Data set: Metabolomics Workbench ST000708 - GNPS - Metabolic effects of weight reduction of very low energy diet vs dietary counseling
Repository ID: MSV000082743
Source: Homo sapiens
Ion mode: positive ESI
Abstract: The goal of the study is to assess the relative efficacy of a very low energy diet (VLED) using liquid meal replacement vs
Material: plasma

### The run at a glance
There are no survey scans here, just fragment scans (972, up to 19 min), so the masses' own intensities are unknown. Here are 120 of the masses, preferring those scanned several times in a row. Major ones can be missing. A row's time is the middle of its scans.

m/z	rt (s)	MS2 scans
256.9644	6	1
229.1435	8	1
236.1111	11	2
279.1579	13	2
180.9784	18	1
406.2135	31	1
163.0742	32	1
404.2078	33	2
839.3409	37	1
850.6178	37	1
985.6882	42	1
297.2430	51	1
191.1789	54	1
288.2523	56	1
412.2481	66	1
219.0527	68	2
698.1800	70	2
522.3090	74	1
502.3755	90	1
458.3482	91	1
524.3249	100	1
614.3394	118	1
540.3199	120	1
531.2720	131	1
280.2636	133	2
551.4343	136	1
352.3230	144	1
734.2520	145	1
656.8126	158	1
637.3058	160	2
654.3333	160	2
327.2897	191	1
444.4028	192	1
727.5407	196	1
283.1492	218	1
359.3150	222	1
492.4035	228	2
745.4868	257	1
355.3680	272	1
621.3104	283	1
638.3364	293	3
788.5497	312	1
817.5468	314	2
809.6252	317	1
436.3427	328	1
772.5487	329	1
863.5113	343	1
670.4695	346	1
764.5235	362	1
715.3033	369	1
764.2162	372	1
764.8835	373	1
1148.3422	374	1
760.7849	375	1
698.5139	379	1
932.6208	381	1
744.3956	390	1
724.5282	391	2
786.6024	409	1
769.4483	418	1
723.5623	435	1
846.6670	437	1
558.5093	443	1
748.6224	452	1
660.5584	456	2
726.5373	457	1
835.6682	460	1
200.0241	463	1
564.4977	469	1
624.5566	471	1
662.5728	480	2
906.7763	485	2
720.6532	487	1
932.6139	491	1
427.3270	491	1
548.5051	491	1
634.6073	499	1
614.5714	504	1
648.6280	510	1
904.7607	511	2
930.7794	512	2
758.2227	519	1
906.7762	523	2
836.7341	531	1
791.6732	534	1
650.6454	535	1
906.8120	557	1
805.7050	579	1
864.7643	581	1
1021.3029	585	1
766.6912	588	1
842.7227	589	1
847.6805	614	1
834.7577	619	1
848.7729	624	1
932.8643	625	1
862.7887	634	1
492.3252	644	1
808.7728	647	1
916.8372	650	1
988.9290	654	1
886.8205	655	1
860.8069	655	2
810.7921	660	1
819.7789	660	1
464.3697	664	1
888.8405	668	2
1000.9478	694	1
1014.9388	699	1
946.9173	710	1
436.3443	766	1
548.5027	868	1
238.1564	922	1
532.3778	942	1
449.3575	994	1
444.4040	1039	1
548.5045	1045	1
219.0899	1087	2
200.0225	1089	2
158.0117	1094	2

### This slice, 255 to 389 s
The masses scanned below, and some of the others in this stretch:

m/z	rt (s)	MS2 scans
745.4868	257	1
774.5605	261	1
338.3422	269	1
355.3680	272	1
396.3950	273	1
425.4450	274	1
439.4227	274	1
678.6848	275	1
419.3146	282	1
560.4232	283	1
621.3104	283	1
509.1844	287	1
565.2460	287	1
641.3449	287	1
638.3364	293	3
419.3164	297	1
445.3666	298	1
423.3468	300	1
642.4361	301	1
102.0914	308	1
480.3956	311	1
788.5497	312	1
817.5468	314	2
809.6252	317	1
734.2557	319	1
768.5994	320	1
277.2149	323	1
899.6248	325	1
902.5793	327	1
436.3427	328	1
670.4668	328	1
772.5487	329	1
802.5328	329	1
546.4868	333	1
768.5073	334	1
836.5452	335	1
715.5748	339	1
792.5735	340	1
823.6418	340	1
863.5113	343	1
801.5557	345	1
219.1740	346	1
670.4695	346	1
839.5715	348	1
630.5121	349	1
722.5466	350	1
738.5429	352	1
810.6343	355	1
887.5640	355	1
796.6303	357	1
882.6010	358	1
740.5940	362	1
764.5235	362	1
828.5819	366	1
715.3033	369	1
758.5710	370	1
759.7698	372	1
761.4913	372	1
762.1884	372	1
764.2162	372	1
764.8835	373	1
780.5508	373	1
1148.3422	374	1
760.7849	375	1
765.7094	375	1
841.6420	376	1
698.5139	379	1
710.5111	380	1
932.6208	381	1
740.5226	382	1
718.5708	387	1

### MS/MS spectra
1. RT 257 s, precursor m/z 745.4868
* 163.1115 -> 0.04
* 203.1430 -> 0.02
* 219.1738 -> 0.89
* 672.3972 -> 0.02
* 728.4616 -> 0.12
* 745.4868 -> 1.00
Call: [M+NH4]+ of C44H61N3O6; best candidate, uncertain: CC(C)(C)c1cc(Cn2c(=O)n(Cc3cc(C(C)(C)C)c(O)c(C(C)(C)C)c3)c(=O)n(Cc3cc(C(C)(C)C)c(O)c(C(C)(C)C)c3)c2=O)ccc1O. (p = 0.67).
Candidates for C44H61N3O6 [M+NH4]+, with the chance of each: CC(C)(C)c1cc(Cn2c(=O)n(Cc3cc(C(C)(C)C)c(O)c(C(C)(C)C)c3)c(=O)n(Cc3cc(C(C)(C)C)c(O)c(C(C)(C)C)c3)c2=O)ccc1O 0.67; none of these 0.33
Peak formulas, by exact mass: 745.4868 precursor; 728.4616 C44H62N3O6+; 219.1738 C15H23O+; 163.1115 C11H15O+

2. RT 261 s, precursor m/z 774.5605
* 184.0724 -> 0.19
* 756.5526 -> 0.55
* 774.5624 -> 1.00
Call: Probably PC 34:2;O, C42H80NO9P, as [M+H]+. (p = 0.75).
Peak formulas, by exact mass: 774.5624 precursor; 756.5526 C42H79NO8P+; 184.0724 C5H15NO4P+

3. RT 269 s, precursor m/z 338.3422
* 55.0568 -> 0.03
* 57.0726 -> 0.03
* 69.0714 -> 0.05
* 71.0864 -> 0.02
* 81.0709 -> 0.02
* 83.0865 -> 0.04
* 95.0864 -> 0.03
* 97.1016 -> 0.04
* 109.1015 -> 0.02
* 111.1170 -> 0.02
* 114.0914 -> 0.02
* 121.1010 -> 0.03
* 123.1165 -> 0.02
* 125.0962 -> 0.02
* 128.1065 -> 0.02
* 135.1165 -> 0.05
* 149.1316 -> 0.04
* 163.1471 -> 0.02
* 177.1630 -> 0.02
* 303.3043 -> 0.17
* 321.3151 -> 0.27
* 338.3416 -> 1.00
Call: C22H43NO, seen as [M+H]+: FA 22:1 amide. Double-bond position and branching are not determined.
Peak formulas, by exact mass: 338.3416 precursor; 321.3151 C22H41O+; 303.3043 C22H39+; 177.1630 C13H21+; 163.1471 C12H19+; 149.1316 C11H17+; 135.1165 C10H15+; 128.1065 C7H14NO+; 125.0962 C8H13O+; 123.1165 C9H15+; 121.1010 C9H13+; 114.0914 C6H12NO+; 111.1170 C8H15+; 109.1015 C8H13+; 97.1016 C7H13+; 95.0864 C7H11+; 83.0865 C6H11+; 81.0709 C6H9+; 71.0864 C5H11+

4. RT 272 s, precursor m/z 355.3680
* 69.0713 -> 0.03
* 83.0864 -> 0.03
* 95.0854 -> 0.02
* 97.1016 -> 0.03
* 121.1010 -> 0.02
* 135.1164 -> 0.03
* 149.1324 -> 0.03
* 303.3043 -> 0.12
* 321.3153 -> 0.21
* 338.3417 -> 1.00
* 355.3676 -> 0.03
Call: Elutes with scan 3, and together they fit one molecule, C22H43NO, as [M+H]+ there and [M+NH4]+ here. So this ion is probably C22H47N2O+.
Peak formulas, by exact mass: 355.3676 precursor; 338.3417 C22H44NO+

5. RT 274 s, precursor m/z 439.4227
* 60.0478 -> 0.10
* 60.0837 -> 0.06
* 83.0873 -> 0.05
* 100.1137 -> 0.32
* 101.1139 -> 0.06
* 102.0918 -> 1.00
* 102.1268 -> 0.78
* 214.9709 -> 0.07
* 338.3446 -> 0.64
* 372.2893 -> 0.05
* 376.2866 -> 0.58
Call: Small ions: 102.1268 C6H16N+, 102.0918 C5H12NO+.

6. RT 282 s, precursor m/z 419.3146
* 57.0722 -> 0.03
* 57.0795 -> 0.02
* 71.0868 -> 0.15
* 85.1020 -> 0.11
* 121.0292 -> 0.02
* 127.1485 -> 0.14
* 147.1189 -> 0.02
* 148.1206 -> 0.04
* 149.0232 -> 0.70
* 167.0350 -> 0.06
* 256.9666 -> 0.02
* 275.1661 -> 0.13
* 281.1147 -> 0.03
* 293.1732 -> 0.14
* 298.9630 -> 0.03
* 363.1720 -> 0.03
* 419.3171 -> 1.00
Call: Likely Diisononyl phthalate, CC(C)CCCCCCOC(=O)c1ccccc1C(=O)OCCCCCCC(C)C or a close isomer (C26H42O4, [M+H]+). (p = 0.87). Likely class: Benzene and substituted derivatives.
Candidates for C26H42O4 [M+H]+, with the chance of each: Diisononyl phthalate, CC(C)CCCCCCOC(=O)c1ccccc1C(=O)OCCCCCCC(C)C 0.44; Bis(3,5,5-trimethylhexyl) phthalate, CC(CCOC(=O)c1ccccc1C(=O)OCCC(C)CC(C)(C)C)CC(C)(C)C 0.08; none of these 0.48
Peak formulas, by exact mass: 419.3171 precursor; 293.1732 C17H25O4+; 149.0232 C8H5O3+; 127.1485 C9H19+; 85.1020 C6H13+

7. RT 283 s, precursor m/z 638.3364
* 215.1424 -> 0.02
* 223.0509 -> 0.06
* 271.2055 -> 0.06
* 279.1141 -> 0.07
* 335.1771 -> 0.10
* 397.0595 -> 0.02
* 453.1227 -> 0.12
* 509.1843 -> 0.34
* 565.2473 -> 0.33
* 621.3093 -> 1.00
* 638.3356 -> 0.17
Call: Tentative composition C33H54NO7P2+. (p = 0.59).
Candidates for C33H50O7P2 [M+NH4]+, with the chance of each: CC(C)(C)c1ccc(OP2OCC3(CO2)COP(=O)(Oc2ccc(C(C)(C)C)cc2C(C)(C)C)OC3)c(C(C)(C)C)c1 0.39; none of these 0.61
Peak formulas, by exact mass: 638.3356 precursor; 621.3093 C33H51O7P2+; 565.2473 C29H43O7P2+; 509.1843 C25H35O7P2+; 453.1227 C21H27O7P2+; 279.1141 C15H20O3P+; 271.2055 C19H27O+

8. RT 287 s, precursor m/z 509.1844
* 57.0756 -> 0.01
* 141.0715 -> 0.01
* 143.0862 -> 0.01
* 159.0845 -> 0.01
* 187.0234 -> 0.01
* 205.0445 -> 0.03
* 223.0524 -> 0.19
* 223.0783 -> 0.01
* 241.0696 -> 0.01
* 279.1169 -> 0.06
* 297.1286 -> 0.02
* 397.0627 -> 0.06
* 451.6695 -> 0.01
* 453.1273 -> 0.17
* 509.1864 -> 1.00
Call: Reads as metal adduct ion. (p = 0.66)

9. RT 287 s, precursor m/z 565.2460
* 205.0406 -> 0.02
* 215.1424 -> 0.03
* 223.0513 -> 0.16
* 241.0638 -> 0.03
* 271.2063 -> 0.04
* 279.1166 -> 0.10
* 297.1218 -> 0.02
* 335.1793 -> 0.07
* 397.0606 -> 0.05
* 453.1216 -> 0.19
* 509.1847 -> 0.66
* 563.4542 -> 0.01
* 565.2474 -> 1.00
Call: Tentative composition C29H43O7P2+. (p = 0.58).
Peak formulas, by exact mass: 565.2474 precursor; 509.1847 C25H35O7P2+; 453.1216 C21H27O7P2+; 397.0606 C17H19O7P2+; 279.1166 C22H15+; 271.2063 C19H27O+; 223.0513 C11H12O3P+; 215.1424 C15H19O+

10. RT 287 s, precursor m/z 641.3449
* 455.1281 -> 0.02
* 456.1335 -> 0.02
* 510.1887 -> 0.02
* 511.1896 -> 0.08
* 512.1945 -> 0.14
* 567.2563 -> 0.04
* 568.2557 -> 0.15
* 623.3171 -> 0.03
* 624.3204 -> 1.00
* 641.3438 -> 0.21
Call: Mass differences fit NH3 to 624.3204.

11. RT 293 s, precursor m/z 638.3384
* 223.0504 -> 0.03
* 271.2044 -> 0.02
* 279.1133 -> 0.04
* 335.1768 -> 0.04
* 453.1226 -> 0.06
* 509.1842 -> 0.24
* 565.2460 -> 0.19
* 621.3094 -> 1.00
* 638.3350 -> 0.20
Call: Tentative composition C33H54NO7P2+. (p = 0.59).
Candidates for C33H50O7P2 [M+NH4]+, with the chance of each: CC(C)(C)c1ccc(OP2OCC3(CO2)COP(=O)(Oc2ccc(C(C)(C)C)cc2C(C)(C)C)OC3)c(C(C)(C)C)c1 0.39; none of these 0.61
Peak formulas, by exact mass: 638.3350 precursor; 621.3094 C33H51O7P2+; 565.2460 C29H43O7P2+; 509.1842 C25H35O7P2+; 453.1226 C21H27O7P2+

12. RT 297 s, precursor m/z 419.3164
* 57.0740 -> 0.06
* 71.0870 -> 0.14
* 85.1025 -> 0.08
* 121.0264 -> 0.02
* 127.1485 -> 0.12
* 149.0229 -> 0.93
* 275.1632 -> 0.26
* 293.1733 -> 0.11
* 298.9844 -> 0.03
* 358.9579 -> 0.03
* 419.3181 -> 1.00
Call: Likely Diisononyl phthalate, CC(C)CCCCCCOC(=O)c1ccccc1C(=O)OCCCCCCC(C)C or a close isomer (C26H42O4, [M+H]+). (p = 0.88).
Candidates for C26H42O4 [M+H]+, with the chance of each: Diisononyl phthalate, CC(C)CCCCCCOC(=O)c1ccccc1C(=O)OCCCCCCC(C)C 0.44; Bis(3,5,5-trimethylhexyl) phthalate, CC(CCOC(=O)c1ccccc1C(=O)OCCC(C)CC(C)(C)C)CC(C)(C)C 0.08; none of these 0.48
Peak formulas, by exact mass: 419.3181 precursor; 293.1733 C17H25O4+; 275.1632 C17H23O3+; 149.0229 C8H5O3+; 127.1485 C9H19+

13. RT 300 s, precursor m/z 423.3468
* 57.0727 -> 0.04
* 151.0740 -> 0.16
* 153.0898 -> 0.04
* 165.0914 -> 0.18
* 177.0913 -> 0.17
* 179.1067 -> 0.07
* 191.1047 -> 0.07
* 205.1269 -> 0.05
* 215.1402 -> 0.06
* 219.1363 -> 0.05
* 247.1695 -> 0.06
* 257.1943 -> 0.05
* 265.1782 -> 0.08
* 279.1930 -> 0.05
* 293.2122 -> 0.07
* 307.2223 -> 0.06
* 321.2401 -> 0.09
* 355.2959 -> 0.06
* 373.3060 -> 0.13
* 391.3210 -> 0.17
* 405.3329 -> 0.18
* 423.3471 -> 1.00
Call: Tentative composition C26H47O4+. A better scan would help confirm this. (p = 0.77).
Peak formulas, by exact mass: 423.3471 precursor; 405.3329 C26H45O3+; 391.3210 C25H43O3+; 321.2401 C20H33O3+; 293.2122 C18H29O3+; 265.1782 C16H25O3+; 219.1363 C14H19O2+; 179.1067 C11H15O2+; 177.0913 C11H13O2+; 165.0914 C10H13O2+; 153.0898 C9H13O2+

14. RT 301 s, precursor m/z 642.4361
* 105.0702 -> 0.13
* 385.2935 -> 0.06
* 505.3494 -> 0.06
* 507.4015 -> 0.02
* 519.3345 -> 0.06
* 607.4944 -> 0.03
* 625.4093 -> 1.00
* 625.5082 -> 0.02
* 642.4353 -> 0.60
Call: Tentative composition C38H60NO7+. (p = 0.51).
Candidates for C38H56O7 [M+NH4]+, with the chance of each: CCCCCCCCCCCCCCCC(=O)OCC(O)C1OC(c2ccc(C)cc2)OC2COC(c3ccc(C)cc3)OC21 (in silico) 0.10; none of these 0.90
Peak formulas, by exact mass: 642.4353 precursor; 625.4093 C38H57O7+; 519.3345 C30H47O7+; 505.3494 C30H49O6+; 385.2935 C22H41O5+; 105.0702 C8H9+

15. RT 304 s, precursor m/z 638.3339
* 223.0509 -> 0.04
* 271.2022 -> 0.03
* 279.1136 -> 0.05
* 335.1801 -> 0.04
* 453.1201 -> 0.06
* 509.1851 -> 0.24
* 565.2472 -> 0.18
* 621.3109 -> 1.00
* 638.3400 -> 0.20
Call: Tentative composition C33H54NO7P2+. (p = 0.59).
Candidates for C33H50O7P2 [M+NH4]+, with the chance of each: CC(C)(C)c1ccc(OP2OCC3(CO2)COP(=O)(Oc2ccc(C(C)(C)C)cc2C(C)(C)C)OC3)c(C(C)(C)C)c1 0.39; none of these 0.61
Peak formulas, by exact mass: 638.3400 precursor; 621.3109 C33H51O7P2+; 565.2472 C29H43O7P2+; 509.1851 C25H35O7P2+; 453.1201 C21H27O7P2+; 335.1801 C26H23+

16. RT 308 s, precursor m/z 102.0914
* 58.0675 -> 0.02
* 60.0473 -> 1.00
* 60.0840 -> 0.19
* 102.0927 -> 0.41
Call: Tentative composition C5H12NO+. Much of the strong signal is not assigned to this ion.

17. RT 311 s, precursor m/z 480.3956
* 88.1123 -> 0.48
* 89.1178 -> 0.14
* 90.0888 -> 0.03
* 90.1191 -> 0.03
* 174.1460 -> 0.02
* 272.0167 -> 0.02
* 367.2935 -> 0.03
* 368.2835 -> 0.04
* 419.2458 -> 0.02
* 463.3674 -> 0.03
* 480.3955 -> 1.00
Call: Candidate ion formulas, none certain: C31H50N3O+ 0.72. The first would be C31H49N3O as [M+H]+. Under C31H50N3O+: fragments: 463.3674 C31H47N2O+, 88.1123 C5H14N+.

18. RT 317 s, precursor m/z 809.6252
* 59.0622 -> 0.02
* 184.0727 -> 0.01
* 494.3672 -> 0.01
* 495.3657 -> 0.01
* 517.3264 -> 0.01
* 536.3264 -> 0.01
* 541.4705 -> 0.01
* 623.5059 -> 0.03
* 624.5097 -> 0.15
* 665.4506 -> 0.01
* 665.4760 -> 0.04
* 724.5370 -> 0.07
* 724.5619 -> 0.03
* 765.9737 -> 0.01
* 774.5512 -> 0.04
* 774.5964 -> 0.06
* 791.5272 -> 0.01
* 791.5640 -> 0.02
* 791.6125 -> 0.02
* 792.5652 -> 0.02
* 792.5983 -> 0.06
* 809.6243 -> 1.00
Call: Mass differences fit NH3 to 792.5983, H2O to 791.6125.

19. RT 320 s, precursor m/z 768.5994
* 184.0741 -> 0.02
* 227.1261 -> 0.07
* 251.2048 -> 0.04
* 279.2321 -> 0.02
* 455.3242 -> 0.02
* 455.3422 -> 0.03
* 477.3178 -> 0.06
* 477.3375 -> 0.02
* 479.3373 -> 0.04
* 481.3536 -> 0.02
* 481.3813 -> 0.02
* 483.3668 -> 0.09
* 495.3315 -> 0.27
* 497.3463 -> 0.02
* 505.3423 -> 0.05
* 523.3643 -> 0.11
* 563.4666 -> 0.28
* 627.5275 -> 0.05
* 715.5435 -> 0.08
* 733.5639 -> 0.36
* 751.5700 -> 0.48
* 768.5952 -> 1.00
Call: Mass differences fit NH3 to 751.5700, H2O + NH3 to 733.5639.

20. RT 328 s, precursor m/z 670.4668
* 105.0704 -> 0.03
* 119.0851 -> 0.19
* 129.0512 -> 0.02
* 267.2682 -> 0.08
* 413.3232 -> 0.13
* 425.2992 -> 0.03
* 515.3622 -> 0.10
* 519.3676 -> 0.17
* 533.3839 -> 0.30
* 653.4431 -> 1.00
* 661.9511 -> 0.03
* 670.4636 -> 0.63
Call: C40H64NO7+; most likely C40H60O7 as [M+NH4]+. No structure assigned. (p = 0.77).
Peak formulas, by exact mass: 670.4636 precursor; 653.4431 C40H61O7+; 533.3839 C32H53O6+; 519.3676 C31H51O6+; 413.3232 C24H45O5+; 267.2682 C18H35O+; 119.0851 C9H11+

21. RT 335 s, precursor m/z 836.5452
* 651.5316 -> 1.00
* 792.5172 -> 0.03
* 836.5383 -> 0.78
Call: phosphatidylserine; PS 40:6; C46H78NO10P; [M+H]+. Only the total of carbons and double bonds is known.

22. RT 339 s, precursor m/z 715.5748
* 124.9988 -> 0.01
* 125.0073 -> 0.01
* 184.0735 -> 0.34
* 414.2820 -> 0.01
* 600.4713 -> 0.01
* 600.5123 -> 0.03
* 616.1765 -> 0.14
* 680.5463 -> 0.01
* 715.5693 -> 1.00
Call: Lipid: SM 35:2;O2 (C40H79N2O6P, [M+H]+).
Peak formulas, by exact mass: 715.5693 precursor; 600.5123 C35H71NO4P+; 184.0735 C5H15NO4P+

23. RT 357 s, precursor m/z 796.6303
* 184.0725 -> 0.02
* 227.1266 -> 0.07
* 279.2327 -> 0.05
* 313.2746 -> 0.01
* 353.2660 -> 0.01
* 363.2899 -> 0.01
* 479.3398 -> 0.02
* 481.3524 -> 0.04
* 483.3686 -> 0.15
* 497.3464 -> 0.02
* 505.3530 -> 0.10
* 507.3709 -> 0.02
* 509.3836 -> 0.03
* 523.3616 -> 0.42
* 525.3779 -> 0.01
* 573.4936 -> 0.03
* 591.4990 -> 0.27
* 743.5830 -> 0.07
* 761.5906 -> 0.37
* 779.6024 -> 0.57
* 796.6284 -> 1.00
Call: Mass differences fit NH3 to 779.6024, H2O + NH3 to 761.5906.

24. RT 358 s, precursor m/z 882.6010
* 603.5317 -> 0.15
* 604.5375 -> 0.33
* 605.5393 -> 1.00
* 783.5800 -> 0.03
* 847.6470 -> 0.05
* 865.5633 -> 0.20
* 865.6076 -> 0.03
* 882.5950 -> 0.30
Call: Probably PI 36:2, C45H83O13P, as [M+NH4]+. The selected precursor is its M+2 isotope peak. (p = 0.73)

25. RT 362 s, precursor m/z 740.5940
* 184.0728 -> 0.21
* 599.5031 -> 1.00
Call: Candidate ion formulas, none certain: C43H83NO6P+ 0.16.

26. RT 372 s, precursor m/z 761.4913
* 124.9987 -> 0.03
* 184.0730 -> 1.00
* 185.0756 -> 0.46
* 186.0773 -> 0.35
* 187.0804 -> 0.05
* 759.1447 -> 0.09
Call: Tentative composition C41H72NNaO8P+. The selected precursor is its M+1 isotope peak. (p = 0.71)

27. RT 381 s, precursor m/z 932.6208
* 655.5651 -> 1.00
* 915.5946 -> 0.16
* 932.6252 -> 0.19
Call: C49H91NO13P+; most likely C49H87O13P as [M+NH4]+. No structure assigned. (p = 0.86). Likely class: Glycerophospholipids. A better scan would help confirm this.
Peak formulas, by exact mass: 932.6252 precursor; 915.5946 C49H88O13P+; 655.5651 C43H75O4+

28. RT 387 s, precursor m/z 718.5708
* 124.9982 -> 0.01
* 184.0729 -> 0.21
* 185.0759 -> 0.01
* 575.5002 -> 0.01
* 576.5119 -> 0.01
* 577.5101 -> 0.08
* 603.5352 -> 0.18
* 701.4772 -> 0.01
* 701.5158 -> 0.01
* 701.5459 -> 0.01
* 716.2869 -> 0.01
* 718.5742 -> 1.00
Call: C40H81NO7P+; most likely C40H80NO7P as [M+H]+. No structure assigned. (p = 0.94). Likely class: Glycerophospholipids.
Peak formulas, by exact mass: 718.5742 precursor; 701.5459 C40H78O7P+; 603.5352 C39H71O4+; 576.5119 C33H71NO4P+; 575.5002 C37H67O4+; 184.0729 C5H15NO4P+

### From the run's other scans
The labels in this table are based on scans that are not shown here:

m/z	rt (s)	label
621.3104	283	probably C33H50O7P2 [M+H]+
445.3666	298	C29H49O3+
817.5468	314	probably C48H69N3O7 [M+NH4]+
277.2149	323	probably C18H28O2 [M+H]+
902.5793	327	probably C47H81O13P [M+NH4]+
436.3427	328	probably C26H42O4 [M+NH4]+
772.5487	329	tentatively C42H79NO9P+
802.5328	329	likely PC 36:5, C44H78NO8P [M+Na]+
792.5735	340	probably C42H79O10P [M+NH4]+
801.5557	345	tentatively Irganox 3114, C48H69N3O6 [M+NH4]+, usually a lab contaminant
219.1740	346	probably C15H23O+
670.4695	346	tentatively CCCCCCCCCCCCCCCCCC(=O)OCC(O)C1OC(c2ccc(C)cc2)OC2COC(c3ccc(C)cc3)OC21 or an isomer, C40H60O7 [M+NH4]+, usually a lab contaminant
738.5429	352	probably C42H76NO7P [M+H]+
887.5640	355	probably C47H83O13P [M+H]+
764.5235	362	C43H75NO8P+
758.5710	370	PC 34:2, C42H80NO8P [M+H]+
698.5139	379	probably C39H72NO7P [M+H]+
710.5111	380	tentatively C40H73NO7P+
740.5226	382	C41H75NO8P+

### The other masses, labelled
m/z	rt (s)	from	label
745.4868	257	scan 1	tentatively CC(C)(C)c1cc(Cn2c(=O)n(Cc3cc(C(C)(C)C)c(O)c(C(C)(C)C)c3)c(=O)n(Cc3cc(C(C)(C)C)c(O)c(C(C)(C)C)c3)c2=O)ccc1O, C44H61N3O6 [M+NH4]+, usually a lab contaminant
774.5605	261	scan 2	likely PC 34:2;O, C42H80NO9P [M+H]+
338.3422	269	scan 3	putatively FA 22:1 amide, C22H43NO [M+H]+, usually a lab contaminant
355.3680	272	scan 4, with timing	probably [M+NH4]+ of the molecule that gives 338.3422 (putatively FA 22:1 amide), usually a lab contaminant
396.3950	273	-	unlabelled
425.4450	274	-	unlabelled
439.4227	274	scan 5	unlabelled
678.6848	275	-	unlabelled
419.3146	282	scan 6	likely Diisononyl phthalate or an isomer, C26H42O4 [M+H]+, usually a lab contaminant
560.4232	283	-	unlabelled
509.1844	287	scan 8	probably a metal adduct ion
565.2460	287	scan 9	tentatively C29H43O7P2+
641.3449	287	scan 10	unlabelled
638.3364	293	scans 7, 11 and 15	tentatively C33H54NO7P2+
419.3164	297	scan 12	likely Diisononyl phthalate or an isomer, C26H42O4 [M+H]+, usually a lab contaminant
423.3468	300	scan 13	tentatively C26H47O4+
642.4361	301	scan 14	tentatively C38H60NO7+
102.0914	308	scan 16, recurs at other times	tentatively C5H12NO+ (the spectrum may be mixed) (perhaps background, or a peak's tail)
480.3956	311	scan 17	unlabelled
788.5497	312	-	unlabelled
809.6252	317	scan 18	unlabelled
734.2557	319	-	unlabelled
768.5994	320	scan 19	unlabelled
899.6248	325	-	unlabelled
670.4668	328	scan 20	probably C40H60O7 [M+NH4]+
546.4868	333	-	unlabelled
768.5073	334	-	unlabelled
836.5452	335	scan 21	PS 40:6, C46H78NO10P [M+H]+
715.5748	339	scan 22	SM 35:2;O2, C40H79N2O6P [M+H]+
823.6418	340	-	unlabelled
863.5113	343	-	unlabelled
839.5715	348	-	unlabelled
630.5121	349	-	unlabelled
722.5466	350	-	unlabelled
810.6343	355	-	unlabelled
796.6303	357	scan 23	unlabelled
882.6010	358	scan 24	perhaps an isotope peak of C45H87NO13P+
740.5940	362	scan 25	unlabelled
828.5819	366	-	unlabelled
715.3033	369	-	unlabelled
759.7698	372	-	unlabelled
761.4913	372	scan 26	perhaps an isotope peak of C41H72NNaO8P+
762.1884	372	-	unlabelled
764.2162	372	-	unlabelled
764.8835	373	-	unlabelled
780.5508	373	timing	probably [M+Na]+ of the molecule that gives 758.5710 (PC 34:2)
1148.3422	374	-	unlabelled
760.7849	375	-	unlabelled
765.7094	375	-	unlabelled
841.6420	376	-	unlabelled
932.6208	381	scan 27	probably C49H87O13P [M+NH4]+
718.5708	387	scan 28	probably C40H80NO7P [M+H]+

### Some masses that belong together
- At 269 s, 2 masses probably come from one molecule, putatively FA 22:1 amide (C22H43NO), usually a lab contaminant: 338.3422 [M+H]+ and 355.3680 [M+NH4]+.
- At 370 s, 2 masses probably come from one molecule, PC 34:2 (C42H80NO8P): 758.5710 [M+H]+ and 780.5508 [M+Na]+.